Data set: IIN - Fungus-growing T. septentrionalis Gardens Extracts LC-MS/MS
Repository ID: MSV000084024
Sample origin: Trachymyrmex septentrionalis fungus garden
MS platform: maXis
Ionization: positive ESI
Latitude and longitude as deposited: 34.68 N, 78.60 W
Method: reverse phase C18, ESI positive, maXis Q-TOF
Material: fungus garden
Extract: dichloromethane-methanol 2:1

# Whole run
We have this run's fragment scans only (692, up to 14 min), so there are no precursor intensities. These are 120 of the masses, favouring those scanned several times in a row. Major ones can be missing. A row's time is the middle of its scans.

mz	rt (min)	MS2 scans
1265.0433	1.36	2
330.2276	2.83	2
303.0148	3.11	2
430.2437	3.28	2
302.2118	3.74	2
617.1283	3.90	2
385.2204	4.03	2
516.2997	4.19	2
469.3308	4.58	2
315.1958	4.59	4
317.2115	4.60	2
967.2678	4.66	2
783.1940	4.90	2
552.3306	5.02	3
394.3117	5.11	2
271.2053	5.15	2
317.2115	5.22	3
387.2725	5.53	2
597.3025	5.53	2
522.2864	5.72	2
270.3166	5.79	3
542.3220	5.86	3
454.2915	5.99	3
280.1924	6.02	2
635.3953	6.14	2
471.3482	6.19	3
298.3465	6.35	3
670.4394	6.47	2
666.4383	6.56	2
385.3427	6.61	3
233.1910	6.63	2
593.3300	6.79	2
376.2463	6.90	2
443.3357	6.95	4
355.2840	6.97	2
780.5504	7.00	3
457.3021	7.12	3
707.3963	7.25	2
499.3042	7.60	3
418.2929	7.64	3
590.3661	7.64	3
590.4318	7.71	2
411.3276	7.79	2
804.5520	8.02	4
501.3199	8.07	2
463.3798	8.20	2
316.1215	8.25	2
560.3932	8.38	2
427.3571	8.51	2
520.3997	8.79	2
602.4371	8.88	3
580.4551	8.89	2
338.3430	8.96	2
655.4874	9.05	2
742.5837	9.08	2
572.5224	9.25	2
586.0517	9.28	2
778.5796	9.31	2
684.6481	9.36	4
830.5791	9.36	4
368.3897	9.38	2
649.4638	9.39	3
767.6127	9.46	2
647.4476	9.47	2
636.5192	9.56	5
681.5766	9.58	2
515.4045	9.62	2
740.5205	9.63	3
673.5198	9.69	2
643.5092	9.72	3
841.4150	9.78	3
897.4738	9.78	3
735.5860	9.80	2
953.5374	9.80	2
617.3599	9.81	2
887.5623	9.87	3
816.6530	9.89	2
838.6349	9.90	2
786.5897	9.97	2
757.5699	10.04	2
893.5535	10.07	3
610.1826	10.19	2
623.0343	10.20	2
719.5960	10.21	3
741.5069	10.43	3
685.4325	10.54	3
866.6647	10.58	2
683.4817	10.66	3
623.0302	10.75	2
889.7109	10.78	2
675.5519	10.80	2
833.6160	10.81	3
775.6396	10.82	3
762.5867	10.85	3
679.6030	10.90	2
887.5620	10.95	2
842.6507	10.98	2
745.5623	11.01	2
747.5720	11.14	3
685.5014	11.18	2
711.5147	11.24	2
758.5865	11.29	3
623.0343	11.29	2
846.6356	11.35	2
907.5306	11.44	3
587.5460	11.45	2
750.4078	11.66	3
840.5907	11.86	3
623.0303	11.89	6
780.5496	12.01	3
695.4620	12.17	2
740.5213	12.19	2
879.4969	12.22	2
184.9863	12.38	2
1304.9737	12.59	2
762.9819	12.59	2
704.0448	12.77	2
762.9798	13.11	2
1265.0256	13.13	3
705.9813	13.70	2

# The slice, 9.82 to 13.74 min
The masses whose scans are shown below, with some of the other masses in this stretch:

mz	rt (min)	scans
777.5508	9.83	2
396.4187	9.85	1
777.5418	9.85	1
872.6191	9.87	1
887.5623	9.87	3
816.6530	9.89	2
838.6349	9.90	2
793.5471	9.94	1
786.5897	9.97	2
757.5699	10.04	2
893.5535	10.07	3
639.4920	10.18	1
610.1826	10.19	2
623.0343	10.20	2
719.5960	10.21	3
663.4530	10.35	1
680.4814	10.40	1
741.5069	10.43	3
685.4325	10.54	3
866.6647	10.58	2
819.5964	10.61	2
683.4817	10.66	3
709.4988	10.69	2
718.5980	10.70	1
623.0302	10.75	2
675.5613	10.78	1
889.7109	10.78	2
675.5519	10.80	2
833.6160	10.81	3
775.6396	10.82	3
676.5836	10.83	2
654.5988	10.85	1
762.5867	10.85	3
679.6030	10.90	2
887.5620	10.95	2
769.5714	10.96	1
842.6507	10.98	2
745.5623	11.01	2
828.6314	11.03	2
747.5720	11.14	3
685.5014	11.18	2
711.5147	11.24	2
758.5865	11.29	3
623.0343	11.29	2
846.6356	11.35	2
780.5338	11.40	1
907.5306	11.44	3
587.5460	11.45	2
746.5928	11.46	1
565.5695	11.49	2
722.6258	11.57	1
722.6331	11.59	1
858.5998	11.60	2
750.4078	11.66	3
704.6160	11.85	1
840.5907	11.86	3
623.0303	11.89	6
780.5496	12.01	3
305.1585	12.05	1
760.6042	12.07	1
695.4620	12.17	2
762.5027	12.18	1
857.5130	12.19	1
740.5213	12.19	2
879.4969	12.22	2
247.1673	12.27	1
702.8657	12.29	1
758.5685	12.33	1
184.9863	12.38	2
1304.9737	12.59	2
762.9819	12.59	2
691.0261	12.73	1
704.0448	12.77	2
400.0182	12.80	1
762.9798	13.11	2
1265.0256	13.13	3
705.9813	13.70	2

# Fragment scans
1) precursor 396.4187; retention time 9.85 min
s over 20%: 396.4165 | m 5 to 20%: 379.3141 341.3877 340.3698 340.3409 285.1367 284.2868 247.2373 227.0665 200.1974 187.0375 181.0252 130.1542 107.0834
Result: Best ion formula, uncertain: C26H54NO+. This scan alone may not settle the call.

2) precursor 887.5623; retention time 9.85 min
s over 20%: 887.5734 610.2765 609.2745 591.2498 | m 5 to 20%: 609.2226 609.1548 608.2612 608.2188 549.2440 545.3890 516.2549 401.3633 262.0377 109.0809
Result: Best ion formula, uncertain: C55H75N4O6+. This scan alone may not settle the call. Estimated probability 0.57.
Peak assignments:
- 887.5734 precursor
- 609.2745 C35H37N4O6+
- 591.2498 C36H35N2O6+
- 516.2549 C35H34NO3+
Structure candidates for C55H74N4O6 [M+H]+, most likely first:
- Bacteriochlorophyll B, CC=C1c2cc3[nH]c4c(c3C)C(=O)C(C(=O)OC)c4c3nc(cc4[nH]c(cc(n2)C1C)c(C(C)=O)c4C)C(C)C3CCC(=O)OCC=C(C)CCCC(C)CCCC(C)CCCC(C)C (0.10)
- C=Cc1c2[nH]c(c1C)C=C1NC(=C3c4[nH]c(c(C)c4C(=O)C3C(=O)OC)C=c3[nH]c(c(C=O)c3CC)=C2)C(CCC(=O)OCC=C(C)CCCC(C)CCCC(C)CCCC(C)C)C1C (0.03)
- C=Cc1c(=CO)c2cc3nc(c4c5nc(cc6[nH]c(cc1[nH]2)c(C)c6CC)=C(C)C5=C(O)C4C(=O)OC)C(CCC(=O)OCC=C(C)CCCC(C)CCCC(C)CCCC(C)C)C3C (0.03)
- other (0.84)

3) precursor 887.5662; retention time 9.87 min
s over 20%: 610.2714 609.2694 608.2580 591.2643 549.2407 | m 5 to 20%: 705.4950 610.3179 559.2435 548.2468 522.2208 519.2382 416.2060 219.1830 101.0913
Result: Best ion formula, uncertain: C55H75N4O6+. Estimated probability 0.57. Class: Tetrapyrroles and derivatives.
Peak assignments:
- 610.3179 C38H44NO6+
- 609.2694 C35H37N4O6+
- 591.2643 C35H35N4O5+
- 559.2435 C37H35O5+
- 549.2407 C34H33N2O5+
- 548.2468 C35H34NO5+
- 519.2382 C32H31N4O3+
- 416.2060 C23H30NO6+
Structure candidates for C55H74N4O6 [M+H]+, most likely first:
- Bacteriochlorophyll B, CC=C1c2cc3[nH]c4c(c3C)C(=O)C(C(=O)OC)c4c3nc(cc4[nH]c(cc(n2)C1C)c(C(C)=O)c4C)C(C)C3CCC(=O)OCC=C(C)CCCC(C)CCCC(C)CCCC(C)C (0.15)
- C=Cc1c2[nH]c(c1C)C=C1NC(=C3c4[nH]c(c(C)c4C(=O)C3C(=O)OC)C=c3[nH]c(c(C=O)c3CC)=C2)C(CCC(=O)OCC=C(C)CCCC(C)CCCC(C)CCCC(C)C)C1C (0.05)
- C=Cc1c(=CO)c2cc3nc(c4c5nc(cc6[nH]c(cc1[nH]2)c(C)c6CC)=C(C)C5=C(O)C4C(=O)OC)C(CCC(=O)OCC=C(C)CCCC(C)CCCC(C)CCCC(C)C)C3C (0.04)
- other (0.76)

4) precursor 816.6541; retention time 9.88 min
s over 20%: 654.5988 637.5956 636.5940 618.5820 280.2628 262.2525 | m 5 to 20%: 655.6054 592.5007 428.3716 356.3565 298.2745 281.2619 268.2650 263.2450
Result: A weak lead: HexCer 40:1;O4, C46H89NO10, [M+H]+. Estimated probability 0.63.
Peak assignments:
- 655.6054 C44H79O3+
- 654.5988 C40H80NO5+
- 636.5940 C40H78NO4+
- 618.5820 C40H76NO3+
- 428.3716 C25H50NO4+
- 298.2745 C18H36NO2+
- 280.2628 C18H34NO+
- 268.2650 C17H34NO+
- 262.2525 C18H32N+

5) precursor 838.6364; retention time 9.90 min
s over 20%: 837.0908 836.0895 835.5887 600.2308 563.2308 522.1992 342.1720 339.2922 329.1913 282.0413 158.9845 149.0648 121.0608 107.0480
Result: Comes out with scan 4, and together they fit one molecule, C46H89NO10, as [M+H]+ there and [M+Na]+ here. That would make the ion C46H89NNaO10+.

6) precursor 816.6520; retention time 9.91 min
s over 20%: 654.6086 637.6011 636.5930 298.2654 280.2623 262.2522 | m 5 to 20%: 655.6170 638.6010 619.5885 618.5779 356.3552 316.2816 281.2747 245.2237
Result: A weak lead: HexCer 40:1;O4, C46H89NO10, [M+H]+. Estimated probability 0.62.
Peak assignments:
- 636.5930 C40H78NO4+
- 618.5779 C40H76NO3+
- 316.2816 C18H38NO3+
- 280.2623 C18H34NO+
- 262.2522 C18H32N+

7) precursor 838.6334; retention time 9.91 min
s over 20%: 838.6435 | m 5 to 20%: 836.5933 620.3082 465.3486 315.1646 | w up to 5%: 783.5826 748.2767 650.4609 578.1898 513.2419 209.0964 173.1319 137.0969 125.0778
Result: Appears at about the same time as scan 4, and together they fit one molecule, C46H89NO10, as [M+H]+ there and [M+Na]+ here. So this ion is probably C46H89NNaO10+.

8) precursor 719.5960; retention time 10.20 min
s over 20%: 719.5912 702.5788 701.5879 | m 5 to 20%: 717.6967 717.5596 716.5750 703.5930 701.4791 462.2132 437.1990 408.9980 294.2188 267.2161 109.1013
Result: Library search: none. No confident formula. Neutral losses: H2O to 701.5879. By mass alone: 109.1013 C8H13+.

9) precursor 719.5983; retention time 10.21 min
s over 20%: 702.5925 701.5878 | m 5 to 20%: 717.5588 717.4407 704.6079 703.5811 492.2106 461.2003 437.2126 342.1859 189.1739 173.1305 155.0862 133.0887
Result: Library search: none. No confident formula. Neutral losses: H2O to 701.5878. By mass alone: 155.0862 C12H11+.

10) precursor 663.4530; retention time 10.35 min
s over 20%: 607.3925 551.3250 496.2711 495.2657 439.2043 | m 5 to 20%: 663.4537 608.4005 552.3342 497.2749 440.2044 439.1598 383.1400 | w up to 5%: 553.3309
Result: [M+H]+, C42H63O4P, CC(C)(C)c1ccc(OP(=O)(Oc2ccc(C(C)(C)C)cc2C(C)(C)C)Oc2ccc(C(C)(C)C)cc2C(C)(C)C)c(C(C)(C)C)c1, Tris(2,4-di-tert-butylphenyl)phosphate [level 2]. Class: Organic phosphoric acids and derivatives.
Peak assignments:
- 663.4537 precursor
- 607.3925 C38H56O4P+ (C4H8 lost)
- 551.3250 C34H48O4P+
- 495.2657 C30H40O4P+
- 439.2043 C26H32O4P+
- 383.1400 C22H24O4P+

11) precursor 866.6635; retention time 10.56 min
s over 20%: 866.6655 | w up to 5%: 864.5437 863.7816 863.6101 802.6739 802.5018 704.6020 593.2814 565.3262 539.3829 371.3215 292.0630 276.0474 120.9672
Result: Best ion formula, uncertain: C48H93NNaO10+. This ion alone may not settle the call.

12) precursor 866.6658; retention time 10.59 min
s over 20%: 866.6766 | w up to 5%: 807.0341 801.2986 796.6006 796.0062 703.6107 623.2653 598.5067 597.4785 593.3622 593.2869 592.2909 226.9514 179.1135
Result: Ion formula C48H93NNaO10+; adduct and structure open. This ion alone may not settle the call.

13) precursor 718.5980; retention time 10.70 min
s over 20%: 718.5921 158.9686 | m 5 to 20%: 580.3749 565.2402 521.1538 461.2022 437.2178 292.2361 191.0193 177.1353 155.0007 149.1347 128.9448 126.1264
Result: Best ion formula, uncertain: C44H80NO6+.

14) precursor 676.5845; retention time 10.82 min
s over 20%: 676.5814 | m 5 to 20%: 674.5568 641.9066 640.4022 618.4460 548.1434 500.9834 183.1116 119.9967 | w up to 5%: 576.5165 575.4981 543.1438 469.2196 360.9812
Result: Best ion formula, uncertain: C40H79NNaO5+. This ion alone may not settle the call.

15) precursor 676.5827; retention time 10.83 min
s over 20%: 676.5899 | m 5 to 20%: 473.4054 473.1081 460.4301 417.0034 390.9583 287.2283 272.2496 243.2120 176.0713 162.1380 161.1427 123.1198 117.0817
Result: Best ion formula, uncertain: C40H79NNaO5+. This ion alone may not settle the call.

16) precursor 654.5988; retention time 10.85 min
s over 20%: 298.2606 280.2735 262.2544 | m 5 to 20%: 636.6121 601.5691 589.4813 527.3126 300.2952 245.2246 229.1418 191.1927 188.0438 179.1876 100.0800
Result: A weak lead: Cer 40:1;O4, C40H79NO5, [M+H]+. This scan alone may not settle the call. Estimated probability 0.53.
Peak assignments:
- 262.2544 C18H32N+
- 245.2246 C18H29+
- 229.1418 C12H21O4+

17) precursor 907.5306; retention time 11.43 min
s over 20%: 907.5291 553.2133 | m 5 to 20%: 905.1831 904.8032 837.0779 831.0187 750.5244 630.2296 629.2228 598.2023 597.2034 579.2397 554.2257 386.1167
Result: Best ion formula, uncertain: C55H72N4NaO6+. This scan alone may not settle the call. Estimated probability 0.71.
Peak assignments:
- 907.5291 precursor
- 597.2034 C35H30N2NaO6+
- 579.2397 C35H32N4NaO3+
Structure candidates for C55H72N4O6 [M+Na]+, most likely first:
- Pheophytin-b, C=Cc1c(C)c2cc3nc(c4c5[nH]c(cc6nc(cc1[nH]2)C(C=O)=C6CC)c(C)c5C(=O)C4C(=O)OC)C(CCC(=O)OCC=C(C)CCCC(C)CCCC(C)CCCC(C)C)C3C (0.15)
- C=CC1=C(C)C2=NC1=CC1=NC(=CC3=NC4=C(C5=NC(=C2)C(C)C5CC(O)C(=O)OCC=C(C)CCCC(C)CCCC(C)CCCC(C)C)C(C(=O)OC)C(=O)C4=C3C)C(CC)=C1C (0.03)
- other (0.82)

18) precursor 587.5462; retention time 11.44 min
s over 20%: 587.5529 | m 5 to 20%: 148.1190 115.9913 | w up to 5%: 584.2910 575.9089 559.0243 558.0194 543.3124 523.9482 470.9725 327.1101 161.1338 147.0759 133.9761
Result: Ion formula C36H72N2NaO2+; adduct and structure open. This ion alone may not settle the call.

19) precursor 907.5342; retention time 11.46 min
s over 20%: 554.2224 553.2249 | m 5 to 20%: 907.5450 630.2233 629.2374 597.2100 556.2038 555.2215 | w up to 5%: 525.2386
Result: Best ion formula, uncertain: C55H72N4NaO6+. Estimated probability 0.72. Class: Tetrapyrroles and derivatives.
Peak assignments:
- 597.2100 C34H30N4NaO5+
- 554.2224 C30H33N3NaO6+
Structure candidates for C55H72N4O6 [M+Na]+, most likely first:
- Pheophytin-b, C=Cc1c(C)c2cc3nc(c4c5[nH]c(cc6nc(cc1[nH]2)C(C=O)=C6CC)c(C)c5C(=O)C4C(=O)OC)C(CCC(=O)OCC=C(C)CCCC(C)CCCC(C)CCCC(C)C)C3C (0.23)
- C=CC1=C(C)C2=NC1=CC1=NC(=CC3=NC4=C(C5=NC(=C2)C(C)C5CC(O)C(=O)OCC=C(C)CCCC(C)CCCC(C)CCCC(C)C)C(C(=O)OC)C(=O)C4=C3C)C(CC)=C1C (0.04)
- other (0.73)

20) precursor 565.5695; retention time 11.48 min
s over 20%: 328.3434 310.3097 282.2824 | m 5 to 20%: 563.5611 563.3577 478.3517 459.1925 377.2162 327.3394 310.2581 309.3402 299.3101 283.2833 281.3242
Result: Ion formula C36H73N2O2+; adduct and structure open. This scan alone may not settle the call. Some main peaks are unassigned, so the spectrum may be mixed.

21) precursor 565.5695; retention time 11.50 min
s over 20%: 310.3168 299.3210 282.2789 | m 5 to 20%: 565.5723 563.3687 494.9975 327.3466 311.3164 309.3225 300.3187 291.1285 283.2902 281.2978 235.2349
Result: [M+H]+ of C36H72N2O2; probably N-[2-(hexadecanoylamino)ethyl]octadecanamide, CCCCCCCCCCCCCCCCCC(=O)NCCNC(=O)CCCCCCCCCCCCCCC or a near isomer. This scan alone may not settle the call. Estimated probability 0.74.
Peak assignments:
- 565.5723 precursor
- 282.2789 C18H36NO+

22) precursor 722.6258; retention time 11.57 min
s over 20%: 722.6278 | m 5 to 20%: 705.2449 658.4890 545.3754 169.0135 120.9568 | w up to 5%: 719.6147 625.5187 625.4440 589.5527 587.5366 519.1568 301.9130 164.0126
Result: Ion formula C42H85NNaO6+; adduct and structure open. This ion alone may not settle the call.

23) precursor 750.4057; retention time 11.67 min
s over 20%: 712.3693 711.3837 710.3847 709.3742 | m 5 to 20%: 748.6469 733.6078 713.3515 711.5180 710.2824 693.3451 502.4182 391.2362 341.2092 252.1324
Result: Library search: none. Tentative formulas, best first: C39H60NO13+, score 0.14.

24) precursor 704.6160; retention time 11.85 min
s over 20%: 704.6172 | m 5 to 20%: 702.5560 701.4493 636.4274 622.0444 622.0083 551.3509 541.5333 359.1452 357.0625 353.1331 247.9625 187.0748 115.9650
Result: Ion formula C42H83NNaO5+; adduct and structure open. This ion alone may not settle the call.

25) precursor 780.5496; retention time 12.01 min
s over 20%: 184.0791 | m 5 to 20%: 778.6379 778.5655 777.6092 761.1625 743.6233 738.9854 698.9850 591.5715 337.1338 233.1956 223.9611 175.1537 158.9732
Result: Best ion formula, uncertain: C44H79NO8P+. This scan alone may not settle the call. Some main peaks are unassigned, so the spectrum may be mixed.

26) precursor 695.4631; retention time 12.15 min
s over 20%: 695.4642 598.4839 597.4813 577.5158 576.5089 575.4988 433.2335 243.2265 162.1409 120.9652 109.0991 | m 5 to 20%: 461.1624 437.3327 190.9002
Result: Probably PA 34:2, C37H69O8P, as [M+Na]+. Estimated probability 0.82.
Peak assignments:
- 695.4642 precursor
- 597.4813 C37H66NaO4+ (H3PO4 lost)
- 575.4988 C35H68NaO4+

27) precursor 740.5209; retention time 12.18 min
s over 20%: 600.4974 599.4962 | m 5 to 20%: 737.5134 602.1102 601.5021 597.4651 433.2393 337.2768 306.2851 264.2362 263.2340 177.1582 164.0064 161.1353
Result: phosphatidylethanolamine; PE 36:4; C41H74NO8P; [M+H]+.
Peak assignments:
- 600.4974 C38H66NO4+
- 597.4651 C35H66O5P+

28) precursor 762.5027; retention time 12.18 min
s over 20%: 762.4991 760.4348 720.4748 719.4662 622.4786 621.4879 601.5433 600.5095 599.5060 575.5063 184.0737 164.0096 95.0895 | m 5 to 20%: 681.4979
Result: Appears at about the same time as scan 27, and the two masses fit one molecule, C41H74NO8P, as [M+H]+ there and [M+Na]+ here. So this ion is probably C41H74NNaO8P+.
Peak assignments:
- 762.4991 precursor
- 719.4662 C39H69NaO8P+ (C2H5N lost)
- 599.5060 C39H67O4+

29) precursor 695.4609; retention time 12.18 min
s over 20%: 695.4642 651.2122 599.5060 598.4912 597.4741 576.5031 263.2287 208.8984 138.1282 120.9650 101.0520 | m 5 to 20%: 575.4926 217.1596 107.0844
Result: Best ion formula, uncertain: C37H69NaO8P+. This scan alone may not settle the call.

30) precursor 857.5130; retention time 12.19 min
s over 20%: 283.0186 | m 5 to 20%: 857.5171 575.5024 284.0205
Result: Probably PI 34:2, C43H79O13P, as [M+Na]+. Estimated probability 0.71.

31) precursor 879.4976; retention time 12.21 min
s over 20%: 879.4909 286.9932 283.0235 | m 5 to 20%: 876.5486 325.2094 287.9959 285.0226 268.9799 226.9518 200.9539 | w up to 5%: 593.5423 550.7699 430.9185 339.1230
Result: Elutes with scan 30, and together they fit one molecule, C43H79O13P, as [M+Na]+ there and [M+2Na-H]+ here. Without that clue: A weak lead: PI 36:5, C45H77O13P, [M+Na]+. Estimated probability 0.57.
Peak assignments:
- 879.4909 precursor
- 268.9799 C8H7NaO7P+

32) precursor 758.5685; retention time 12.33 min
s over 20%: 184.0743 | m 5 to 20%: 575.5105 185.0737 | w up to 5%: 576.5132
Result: phosphatidylcholine; PC 34:2; C42H80NO8P; [M+H]+.

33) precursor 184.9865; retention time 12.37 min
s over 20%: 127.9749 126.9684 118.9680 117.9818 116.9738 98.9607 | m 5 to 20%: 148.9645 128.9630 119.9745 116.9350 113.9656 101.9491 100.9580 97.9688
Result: Reads as inorganic or metal-containing ion. Estimated probability 0.80.

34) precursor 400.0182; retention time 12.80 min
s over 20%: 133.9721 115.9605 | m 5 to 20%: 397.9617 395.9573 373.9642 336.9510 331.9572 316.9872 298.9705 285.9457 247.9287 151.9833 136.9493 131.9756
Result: Reads as inorganic or metal-containing ion. This scan alone may not settle the call. Estimated probability 0.70.

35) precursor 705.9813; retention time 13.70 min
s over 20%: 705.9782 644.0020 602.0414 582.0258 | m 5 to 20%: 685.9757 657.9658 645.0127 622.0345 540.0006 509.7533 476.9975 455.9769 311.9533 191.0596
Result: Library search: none. No confident formula. Neutral losses: HF to 685.9757.

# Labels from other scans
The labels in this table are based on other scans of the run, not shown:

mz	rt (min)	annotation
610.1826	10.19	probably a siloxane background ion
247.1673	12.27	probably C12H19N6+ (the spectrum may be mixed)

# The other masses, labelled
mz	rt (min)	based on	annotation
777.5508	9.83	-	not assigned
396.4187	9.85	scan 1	tentatively C26H54NO+
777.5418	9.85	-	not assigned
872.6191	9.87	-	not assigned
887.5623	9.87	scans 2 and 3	tentatively C55H75N4O6+
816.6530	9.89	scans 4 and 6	tentatively HexCer 40:1;O4, C46H89NO10 [M+H]+
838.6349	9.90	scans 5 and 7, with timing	probably [M+Na]+ of the molecule that gives 816.6530 (tentatively HexCer 40:1;O4)
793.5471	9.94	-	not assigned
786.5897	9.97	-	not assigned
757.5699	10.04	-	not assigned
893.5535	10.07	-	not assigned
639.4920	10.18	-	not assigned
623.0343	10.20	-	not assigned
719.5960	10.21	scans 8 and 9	not assigned
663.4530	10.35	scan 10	putatively Tris(2,4-di-tert-butylphenyl)phosphate, C42H63O4P [M+H]+, usually a lab contaminant
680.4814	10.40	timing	probably [M+NH4]+ of the molecule that gives 663.4530 (putatively Tris(2,4-di-tert-butylphenyl)phosphate), usually a lab contaminant
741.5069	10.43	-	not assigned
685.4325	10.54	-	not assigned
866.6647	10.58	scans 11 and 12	tentatively C48H93NNaO10+
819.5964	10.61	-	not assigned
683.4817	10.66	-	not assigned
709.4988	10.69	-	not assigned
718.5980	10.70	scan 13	tentatively C44H80NO6+
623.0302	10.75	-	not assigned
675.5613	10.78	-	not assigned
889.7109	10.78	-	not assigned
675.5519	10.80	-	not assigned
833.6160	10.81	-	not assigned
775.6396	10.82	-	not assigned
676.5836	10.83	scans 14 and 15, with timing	probably [M+Na]+ of the molecule that gives 654.5988 (tentatively Cer 40:1;O4)
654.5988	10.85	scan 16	tentatively Cer 40:1;O4, C40H79NO5 [M+H]+
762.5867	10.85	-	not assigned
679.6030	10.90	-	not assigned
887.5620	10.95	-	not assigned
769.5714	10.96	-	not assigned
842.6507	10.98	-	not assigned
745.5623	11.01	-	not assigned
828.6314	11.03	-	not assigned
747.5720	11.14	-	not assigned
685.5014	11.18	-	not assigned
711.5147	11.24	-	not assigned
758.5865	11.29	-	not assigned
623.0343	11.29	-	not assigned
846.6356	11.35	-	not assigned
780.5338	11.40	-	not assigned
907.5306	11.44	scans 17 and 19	tentatively C55H72N4NaO6+
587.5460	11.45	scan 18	probably C36H72N2NaO2+
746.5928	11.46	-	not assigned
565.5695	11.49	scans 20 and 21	likely N-[2-(hexadecanoylamino)ethyl]octadecanamide or an isomer, C36H72N2O2 [M+H]+, usually a lab contaminant
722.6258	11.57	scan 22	probably C42H85NNaO6+
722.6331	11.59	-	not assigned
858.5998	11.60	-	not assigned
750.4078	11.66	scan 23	not assigned
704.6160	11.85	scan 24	probably C42H83NNaO5+
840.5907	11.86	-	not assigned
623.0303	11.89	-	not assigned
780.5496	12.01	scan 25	tentatively C44H79NO8P+ (the spectrum may be mixed)
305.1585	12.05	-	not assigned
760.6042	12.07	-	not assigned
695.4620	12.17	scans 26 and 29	likely PA 34:2, C37H69O8P [M+Na]+
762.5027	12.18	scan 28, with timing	probably [M+Na]+ of the molecule that gives 740.5213 (PE 36:4)
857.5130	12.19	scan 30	likely PI 34:2, C43H79O13P [M+Na]+
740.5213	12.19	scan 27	PE 36:4, C41H74NO8P [M+H]+
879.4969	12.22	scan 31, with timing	tentatively PI 36:5, C45H77O13P [M+Na]+, though it may just be [M+2Na-H]+ of the molecule that gives 857.5130 (likely PI 34:2)
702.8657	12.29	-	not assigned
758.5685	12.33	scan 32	PC 34:2, C42H80NO8P [M+H]+
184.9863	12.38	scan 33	probably an inorganic or metal-containing ion
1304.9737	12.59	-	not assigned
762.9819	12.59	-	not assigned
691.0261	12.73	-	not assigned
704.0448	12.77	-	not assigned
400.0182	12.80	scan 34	probably an inorganic or metal-containing ion
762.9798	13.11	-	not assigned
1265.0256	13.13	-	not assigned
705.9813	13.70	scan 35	not assigned

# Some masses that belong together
- At 9.89 min, 2 masses probably come from one molecule, tentatively HexCer 40:1;O4 (C46H89NO10): 816.6530 [M+H]+ and 838.6349 [M+Na]+.
- At 10.35 min, 2 masses probably come from one molecule, putatively Tris(2,4-di-tert-butylphenyl)phosphate (C42H63O4P), usually a lab contaminant: 663.4530 [M+H]+ and 680.4814 [M+NH4]+.
- At 10.85 min, 2 masses probably come from one molecule, tentatively Cer 40:1;O4 (C40H79NO5): 654.5988 [M+H]+ and 676.5836 [M+Na]+.
- At 12.19 min, 2 masses probably come from one molecule, PE 36:4 (C41H74NO8P): 740.5213 [M+H]+ and 762.5027 [M+Na]+.